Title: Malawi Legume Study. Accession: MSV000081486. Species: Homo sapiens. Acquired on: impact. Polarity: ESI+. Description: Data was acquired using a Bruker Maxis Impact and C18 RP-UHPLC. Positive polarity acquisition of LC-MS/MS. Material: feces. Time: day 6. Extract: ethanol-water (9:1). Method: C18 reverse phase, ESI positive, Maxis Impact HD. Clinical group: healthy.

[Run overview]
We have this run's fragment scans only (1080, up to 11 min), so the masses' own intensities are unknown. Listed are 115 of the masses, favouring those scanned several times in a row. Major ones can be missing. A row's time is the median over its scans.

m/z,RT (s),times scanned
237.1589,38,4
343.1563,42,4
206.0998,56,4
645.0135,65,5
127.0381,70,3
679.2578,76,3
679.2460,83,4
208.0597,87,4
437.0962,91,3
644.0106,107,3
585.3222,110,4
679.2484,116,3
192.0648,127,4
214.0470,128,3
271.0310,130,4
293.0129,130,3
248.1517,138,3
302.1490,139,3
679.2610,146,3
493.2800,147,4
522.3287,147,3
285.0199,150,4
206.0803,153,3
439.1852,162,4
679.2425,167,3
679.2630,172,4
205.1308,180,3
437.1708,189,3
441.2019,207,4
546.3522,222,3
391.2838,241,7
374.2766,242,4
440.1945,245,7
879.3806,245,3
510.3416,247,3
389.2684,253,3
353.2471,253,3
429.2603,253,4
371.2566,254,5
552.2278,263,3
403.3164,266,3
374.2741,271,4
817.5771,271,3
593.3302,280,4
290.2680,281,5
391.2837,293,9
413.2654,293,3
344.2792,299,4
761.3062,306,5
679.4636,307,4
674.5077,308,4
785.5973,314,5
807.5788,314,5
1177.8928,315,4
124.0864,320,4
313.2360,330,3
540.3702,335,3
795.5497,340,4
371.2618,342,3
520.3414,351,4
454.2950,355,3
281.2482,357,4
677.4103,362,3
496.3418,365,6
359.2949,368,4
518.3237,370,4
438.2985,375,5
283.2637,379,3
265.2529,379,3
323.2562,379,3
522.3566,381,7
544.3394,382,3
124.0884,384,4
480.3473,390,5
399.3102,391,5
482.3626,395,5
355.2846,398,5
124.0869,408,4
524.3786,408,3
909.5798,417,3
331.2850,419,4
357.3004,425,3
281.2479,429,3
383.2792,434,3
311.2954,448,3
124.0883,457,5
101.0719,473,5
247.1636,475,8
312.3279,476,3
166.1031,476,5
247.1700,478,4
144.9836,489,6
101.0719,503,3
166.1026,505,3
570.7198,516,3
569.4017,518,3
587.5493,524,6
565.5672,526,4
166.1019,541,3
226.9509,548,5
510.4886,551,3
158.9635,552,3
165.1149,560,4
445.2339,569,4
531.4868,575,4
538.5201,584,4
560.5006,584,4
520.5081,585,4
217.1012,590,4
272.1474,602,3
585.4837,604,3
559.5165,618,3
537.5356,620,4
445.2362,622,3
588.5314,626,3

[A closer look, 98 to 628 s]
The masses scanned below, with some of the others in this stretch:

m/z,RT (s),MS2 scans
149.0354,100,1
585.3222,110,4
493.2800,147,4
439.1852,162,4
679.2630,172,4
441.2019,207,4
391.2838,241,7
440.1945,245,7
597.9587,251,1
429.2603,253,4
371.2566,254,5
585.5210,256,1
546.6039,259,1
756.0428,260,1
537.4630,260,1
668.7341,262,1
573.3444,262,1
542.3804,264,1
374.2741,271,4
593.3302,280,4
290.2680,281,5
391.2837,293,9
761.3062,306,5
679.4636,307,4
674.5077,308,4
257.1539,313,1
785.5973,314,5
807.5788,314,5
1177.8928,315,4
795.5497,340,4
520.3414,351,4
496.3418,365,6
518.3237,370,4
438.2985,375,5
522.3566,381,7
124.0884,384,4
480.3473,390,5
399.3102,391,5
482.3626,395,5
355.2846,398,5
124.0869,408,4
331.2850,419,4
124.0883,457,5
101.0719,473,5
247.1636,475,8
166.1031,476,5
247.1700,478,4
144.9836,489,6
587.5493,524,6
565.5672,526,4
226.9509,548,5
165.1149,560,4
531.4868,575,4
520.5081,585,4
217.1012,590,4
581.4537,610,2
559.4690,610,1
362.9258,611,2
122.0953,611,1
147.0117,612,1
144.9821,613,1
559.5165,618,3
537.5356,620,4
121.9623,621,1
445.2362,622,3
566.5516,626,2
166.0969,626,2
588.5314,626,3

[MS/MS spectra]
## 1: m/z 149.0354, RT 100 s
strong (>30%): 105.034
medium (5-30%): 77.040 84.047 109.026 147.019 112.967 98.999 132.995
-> Ranked ion formulas (unconfirmed): C7H5N2O2+, score 0.61. Top candidate: [M+H]+ of C7H4N2O2.

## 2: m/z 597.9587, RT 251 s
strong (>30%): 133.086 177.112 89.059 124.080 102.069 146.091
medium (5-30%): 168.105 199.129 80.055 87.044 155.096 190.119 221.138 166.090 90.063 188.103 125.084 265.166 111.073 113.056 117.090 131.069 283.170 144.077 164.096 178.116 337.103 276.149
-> By mass alone: 146.091 C5H12N3O2+, 89.059 C4H9O2+, 87.044 C4H7O2+. Often a marker: 89.059 (polyethylene glycol unit); isomers are possible.

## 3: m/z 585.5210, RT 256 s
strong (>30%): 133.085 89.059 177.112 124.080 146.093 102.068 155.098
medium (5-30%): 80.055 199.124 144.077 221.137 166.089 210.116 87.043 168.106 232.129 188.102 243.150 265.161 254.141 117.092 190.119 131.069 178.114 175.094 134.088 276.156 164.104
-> By mass alone: 89.059 C4H9O2+, 87.043 C4H7O2+. Often a marker: 89.059 (polyethylene glycol unit); isomers are possible.

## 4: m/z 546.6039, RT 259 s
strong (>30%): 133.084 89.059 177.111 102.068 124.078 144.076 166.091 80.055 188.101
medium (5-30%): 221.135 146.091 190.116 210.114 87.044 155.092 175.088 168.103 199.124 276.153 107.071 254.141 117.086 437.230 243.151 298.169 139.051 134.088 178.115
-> By mass alone: 146.091 C5H12N3O2+, 89.059 C4H9O2+, 87.044 C4H7O2+. Often a marker: 89.059 (polyethylene glycol unit); isomers are possible.

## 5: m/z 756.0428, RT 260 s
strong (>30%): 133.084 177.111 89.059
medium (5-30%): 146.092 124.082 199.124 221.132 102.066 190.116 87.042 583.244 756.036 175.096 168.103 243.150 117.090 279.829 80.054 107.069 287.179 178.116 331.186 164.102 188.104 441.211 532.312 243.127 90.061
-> By mass alone: 107.069 C4H11O3+, 89.059 C4H9O2+. Often a marker: 89.059 (polyethylene glycol unit); isomers are possible.

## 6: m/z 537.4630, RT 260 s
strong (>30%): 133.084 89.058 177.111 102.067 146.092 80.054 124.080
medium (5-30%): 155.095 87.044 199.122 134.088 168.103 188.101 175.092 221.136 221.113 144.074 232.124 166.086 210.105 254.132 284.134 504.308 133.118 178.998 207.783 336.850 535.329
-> By mass alone: 89.058 C4H9O2+, 87.044 C4H7O2+. Often a marker: 89.058 (polyethylene glycol unit); isomers are possible.

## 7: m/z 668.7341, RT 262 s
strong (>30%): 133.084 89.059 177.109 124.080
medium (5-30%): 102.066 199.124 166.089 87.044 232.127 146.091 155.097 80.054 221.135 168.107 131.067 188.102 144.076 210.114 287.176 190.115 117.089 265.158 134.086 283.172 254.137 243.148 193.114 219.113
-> By mass alone: 146.091 C5H12N3O2+, 89.059 C4H9O2+, 87.044 C4H7O2+. Often a marker: 89.059 (polyethylene glycol unit); isomers are possible.

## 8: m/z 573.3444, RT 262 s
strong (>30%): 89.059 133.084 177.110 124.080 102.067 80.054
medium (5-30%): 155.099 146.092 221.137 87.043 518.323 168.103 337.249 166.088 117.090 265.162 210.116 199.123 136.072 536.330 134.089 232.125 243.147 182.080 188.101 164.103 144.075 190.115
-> By mass alone: 89.059 C4H9O2+, 87.043 C4H7O2+. Often a marker: 89.059 (polyethylene glycol unit); isomers are possible.

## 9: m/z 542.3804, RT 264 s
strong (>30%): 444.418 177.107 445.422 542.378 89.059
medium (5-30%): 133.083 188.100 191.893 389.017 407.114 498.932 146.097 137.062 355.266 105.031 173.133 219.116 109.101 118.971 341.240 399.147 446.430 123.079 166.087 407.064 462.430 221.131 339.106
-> By mass alone: 173.133 C13H17+, 146.097 C10H12N+, 89.059 C4H9O2+. Often a marker: 89.059 (polyethylene glycol unit); isomers are possible.

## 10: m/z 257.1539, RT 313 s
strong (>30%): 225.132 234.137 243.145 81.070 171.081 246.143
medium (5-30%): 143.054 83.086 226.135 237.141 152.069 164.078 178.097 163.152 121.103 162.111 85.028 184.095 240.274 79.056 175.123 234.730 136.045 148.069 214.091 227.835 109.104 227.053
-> By mass alone: 83.086 C6H11+, 79.056 C6H7+.

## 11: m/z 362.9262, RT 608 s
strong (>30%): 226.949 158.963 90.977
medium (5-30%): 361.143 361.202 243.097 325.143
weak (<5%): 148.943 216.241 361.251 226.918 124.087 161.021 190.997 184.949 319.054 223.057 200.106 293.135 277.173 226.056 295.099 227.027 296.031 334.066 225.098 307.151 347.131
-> Likely salt cluster ion. (p = 0.80)

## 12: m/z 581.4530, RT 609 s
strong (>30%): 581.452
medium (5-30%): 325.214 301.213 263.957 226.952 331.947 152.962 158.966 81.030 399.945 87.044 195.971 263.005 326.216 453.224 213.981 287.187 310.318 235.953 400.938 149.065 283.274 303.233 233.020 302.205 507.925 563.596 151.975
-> Tentative composition C36H62NaO4+. A better scan would help confirm this.

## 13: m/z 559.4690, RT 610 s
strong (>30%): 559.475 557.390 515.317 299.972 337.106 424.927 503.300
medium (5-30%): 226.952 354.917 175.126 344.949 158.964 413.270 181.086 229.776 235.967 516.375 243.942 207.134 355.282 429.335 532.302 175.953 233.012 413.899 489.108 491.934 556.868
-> Tentative composition C36H63O4+. A better scan would help confirm this.

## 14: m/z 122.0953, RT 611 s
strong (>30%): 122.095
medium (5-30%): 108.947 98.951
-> Ion formula C8H12N+; adduct and structure open. A better scan would help confirm this.

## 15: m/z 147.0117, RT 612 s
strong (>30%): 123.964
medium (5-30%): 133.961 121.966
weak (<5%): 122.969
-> Likely inorganic or metal-containing ion. (p = 0.80)

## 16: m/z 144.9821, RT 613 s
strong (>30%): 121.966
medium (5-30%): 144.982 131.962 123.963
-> Likely inorganic or metal-containing ion. (p = 0.80)

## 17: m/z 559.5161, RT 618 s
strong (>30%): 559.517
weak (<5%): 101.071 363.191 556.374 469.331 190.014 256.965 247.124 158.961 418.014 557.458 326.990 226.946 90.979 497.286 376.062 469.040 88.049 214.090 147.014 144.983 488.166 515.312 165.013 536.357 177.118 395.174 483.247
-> Tentative composition C34H68N2NaO2+. Another ion of the same compound would help confirm this.

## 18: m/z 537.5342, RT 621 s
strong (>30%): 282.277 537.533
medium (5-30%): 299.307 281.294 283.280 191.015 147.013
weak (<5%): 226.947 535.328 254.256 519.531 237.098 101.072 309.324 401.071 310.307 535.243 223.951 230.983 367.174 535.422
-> C34H69N2O2+; most likely C34H68N2O2 as [M+H]+. No structure assigned. A better scan would help confirm this. (p = 0.78).
Assigned peaks: m/z 281.294 C18H37N2+ | m/z 282.277 C18H36NO+ | m/z 299.307 C18H39N2O+ | m/z 537.533 C34H69N2O2+ (precursor)
Possible structures for C34H68N2O2 [M+H]+ (probability): N-[2-(hexadecanoylamino)ethyl]hexadecanamide, CCCCCCCCCCCCCCCC(=O)NCCNC(=O)CCCCCCCCCCCCCCC, p=0.17 | 2-hexyl-N-[2-(2-hexyldecanoylamino)ethyl]decanamide, CCCCCCCCC(CCCCCC)C(=O)NCCNC(=O)C(CCCCCC)CCCCCCCC, p=0.03 | something else, p=0.80

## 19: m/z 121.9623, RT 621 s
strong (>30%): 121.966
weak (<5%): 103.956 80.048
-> Likely inorganic or metal-containing ion. A better scan would help confirm this. (p = 0.61)

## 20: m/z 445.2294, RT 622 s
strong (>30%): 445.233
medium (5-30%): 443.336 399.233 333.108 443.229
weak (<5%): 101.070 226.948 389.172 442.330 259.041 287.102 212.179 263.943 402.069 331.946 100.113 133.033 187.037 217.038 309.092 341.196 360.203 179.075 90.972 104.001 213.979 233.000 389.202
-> By mass alone: 101.070 C4H9N2O+, 100.113 C6H14N+.

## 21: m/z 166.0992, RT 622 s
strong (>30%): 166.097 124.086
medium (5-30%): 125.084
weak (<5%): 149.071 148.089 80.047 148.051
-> Tentative composition C8H12N3O+. A better scan would help confirm this. (p = 0.52).
Assigned peaks: m/z 124.086 C6H10N3+ loss of C2H2O | m/z 149.071 C8H9N2O+ loss of NH3 | m/z 166.097 C8H12N3O+ (precursor)
Possible structures for C8H11N3O [M+H]+ (probability): N-(4,6-dimethylpyrimidin-2-yl)acetamide, CC(=O)Nc1nc(C)cc(C)n1, p=0.16 | something else, p=0.84

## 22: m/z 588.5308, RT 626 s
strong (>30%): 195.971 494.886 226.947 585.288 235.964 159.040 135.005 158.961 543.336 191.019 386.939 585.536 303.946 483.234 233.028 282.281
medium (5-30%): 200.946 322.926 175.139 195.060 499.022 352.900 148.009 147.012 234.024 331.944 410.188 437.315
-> Tentative composition C38H70NO3+. A better scan would help confirm this.

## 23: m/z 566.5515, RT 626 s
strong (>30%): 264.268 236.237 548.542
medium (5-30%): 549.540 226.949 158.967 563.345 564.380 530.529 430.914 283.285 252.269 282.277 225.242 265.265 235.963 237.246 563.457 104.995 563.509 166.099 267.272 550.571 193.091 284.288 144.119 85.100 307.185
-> Cer 36:1;O2, C36H71NO3, [M+H]+; ceramide by its class-specific fragments.
Assigned peaks: m/z 85.100 C6H13+ | m/z 236.237 C16H30N+ | m/z 252.269 C17H34N+ | m/z 264.268 C18H34N+ | m/z 282.277 C18H36NO+ | m/z 530.529 C36H68NO+ loss of 2 H2O | m/z 548.542 C36H70NO2+ loss of H2O

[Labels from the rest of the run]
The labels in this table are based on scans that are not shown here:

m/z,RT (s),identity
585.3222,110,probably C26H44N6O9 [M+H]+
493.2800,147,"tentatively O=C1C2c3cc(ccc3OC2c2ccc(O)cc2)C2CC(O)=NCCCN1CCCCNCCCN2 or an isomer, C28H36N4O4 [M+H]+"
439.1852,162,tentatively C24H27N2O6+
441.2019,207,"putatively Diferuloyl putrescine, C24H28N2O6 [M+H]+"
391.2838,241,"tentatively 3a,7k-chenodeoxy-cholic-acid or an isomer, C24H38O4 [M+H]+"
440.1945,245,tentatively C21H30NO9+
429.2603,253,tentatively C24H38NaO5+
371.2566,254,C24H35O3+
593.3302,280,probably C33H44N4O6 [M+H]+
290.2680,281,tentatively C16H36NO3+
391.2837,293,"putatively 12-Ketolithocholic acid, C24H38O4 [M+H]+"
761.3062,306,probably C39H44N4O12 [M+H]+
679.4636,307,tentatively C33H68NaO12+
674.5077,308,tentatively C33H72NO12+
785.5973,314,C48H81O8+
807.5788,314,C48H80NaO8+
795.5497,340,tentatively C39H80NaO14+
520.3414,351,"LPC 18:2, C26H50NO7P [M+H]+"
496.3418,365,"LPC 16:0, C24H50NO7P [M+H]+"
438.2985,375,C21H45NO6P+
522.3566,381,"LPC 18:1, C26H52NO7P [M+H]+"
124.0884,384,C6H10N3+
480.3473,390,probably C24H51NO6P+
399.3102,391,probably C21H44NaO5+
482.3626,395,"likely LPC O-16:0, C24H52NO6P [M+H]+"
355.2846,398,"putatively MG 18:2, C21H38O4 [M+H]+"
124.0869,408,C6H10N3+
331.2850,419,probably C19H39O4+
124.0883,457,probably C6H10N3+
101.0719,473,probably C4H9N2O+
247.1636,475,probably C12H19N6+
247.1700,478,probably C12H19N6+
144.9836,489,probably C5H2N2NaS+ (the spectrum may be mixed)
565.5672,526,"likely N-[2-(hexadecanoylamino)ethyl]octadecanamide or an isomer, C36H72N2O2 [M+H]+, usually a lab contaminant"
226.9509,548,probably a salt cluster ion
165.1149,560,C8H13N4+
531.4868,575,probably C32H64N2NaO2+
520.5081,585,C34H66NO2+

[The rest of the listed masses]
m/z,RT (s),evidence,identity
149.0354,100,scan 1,unassigned
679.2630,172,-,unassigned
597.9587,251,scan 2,unassigned
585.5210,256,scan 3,unassigned
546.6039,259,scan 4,unassigned
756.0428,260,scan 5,unassigned
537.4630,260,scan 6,unassigned
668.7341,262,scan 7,unassigned
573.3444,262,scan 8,unassigned
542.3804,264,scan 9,unassigned
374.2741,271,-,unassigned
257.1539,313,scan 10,unassigned
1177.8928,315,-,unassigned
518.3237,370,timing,probably [M+Na]+ of the molecule that gives 496.3418 (LPC 16:0)
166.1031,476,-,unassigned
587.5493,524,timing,"probably [M+Na]+ of the molecule that gives 565.5672 (likely N-[2-(hexadecanoylamino)ethyl]octadecanamide or an isomer), usually a lab contaminant"
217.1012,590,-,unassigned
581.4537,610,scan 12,tentatively C36H62NaO4+
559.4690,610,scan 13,tentatively C36H63O4+
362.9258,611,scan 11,probably a salt cluster ion
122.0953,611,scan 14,probably C8H12N+
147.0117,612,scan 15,probably an inorganic or metal-containing ion
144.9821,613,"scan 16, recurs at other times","probably an inorganic or metal-containing ion (perhaps background, or a peak's tail)"
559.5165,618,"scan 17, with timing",probably [M+Na]+ of the molecule that gives 537.5356 (C34H68N2O2)
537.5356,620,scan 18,probably C34H68N2O2 [M+H]+
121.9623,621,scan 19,probably an inorganic or metal-containing ion
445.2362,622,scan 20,unassigned
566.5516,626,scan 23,"Cer 36:1;O2, C36H71NO3 [M+H]+"
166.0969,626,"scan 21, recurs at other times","tentatively C8H12N3O+ (perhaps background, or a peak's tail)"
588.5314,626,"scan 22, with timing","tentatively C38H70NO3+, though it may just be [M+Na]+ of the molecule that gives 566.5516 (Cer 36:1;O2)"

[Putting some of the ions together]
- At 365 s, 2 masses probably come from one molecule, LPC 16:0 (C24H50NO7P): 496.3418 [M+H]+ and 518.3237 [M+Na]+.
- At 526 s, 2 masses probably come from one molecule, likely N-[2-(hexadecanoylamino)ethyl]octadecanamide or an isomer (C36H72N2O2), usually a lab contaminant: 565.5672 [M+H]+ and 587.5493 [M+Na]+.
- At 620 s, 2 masses probably come from one molecule, C34H68N2O2: 537.5356 [M+H]+ and 559.5165 [M+Na]+.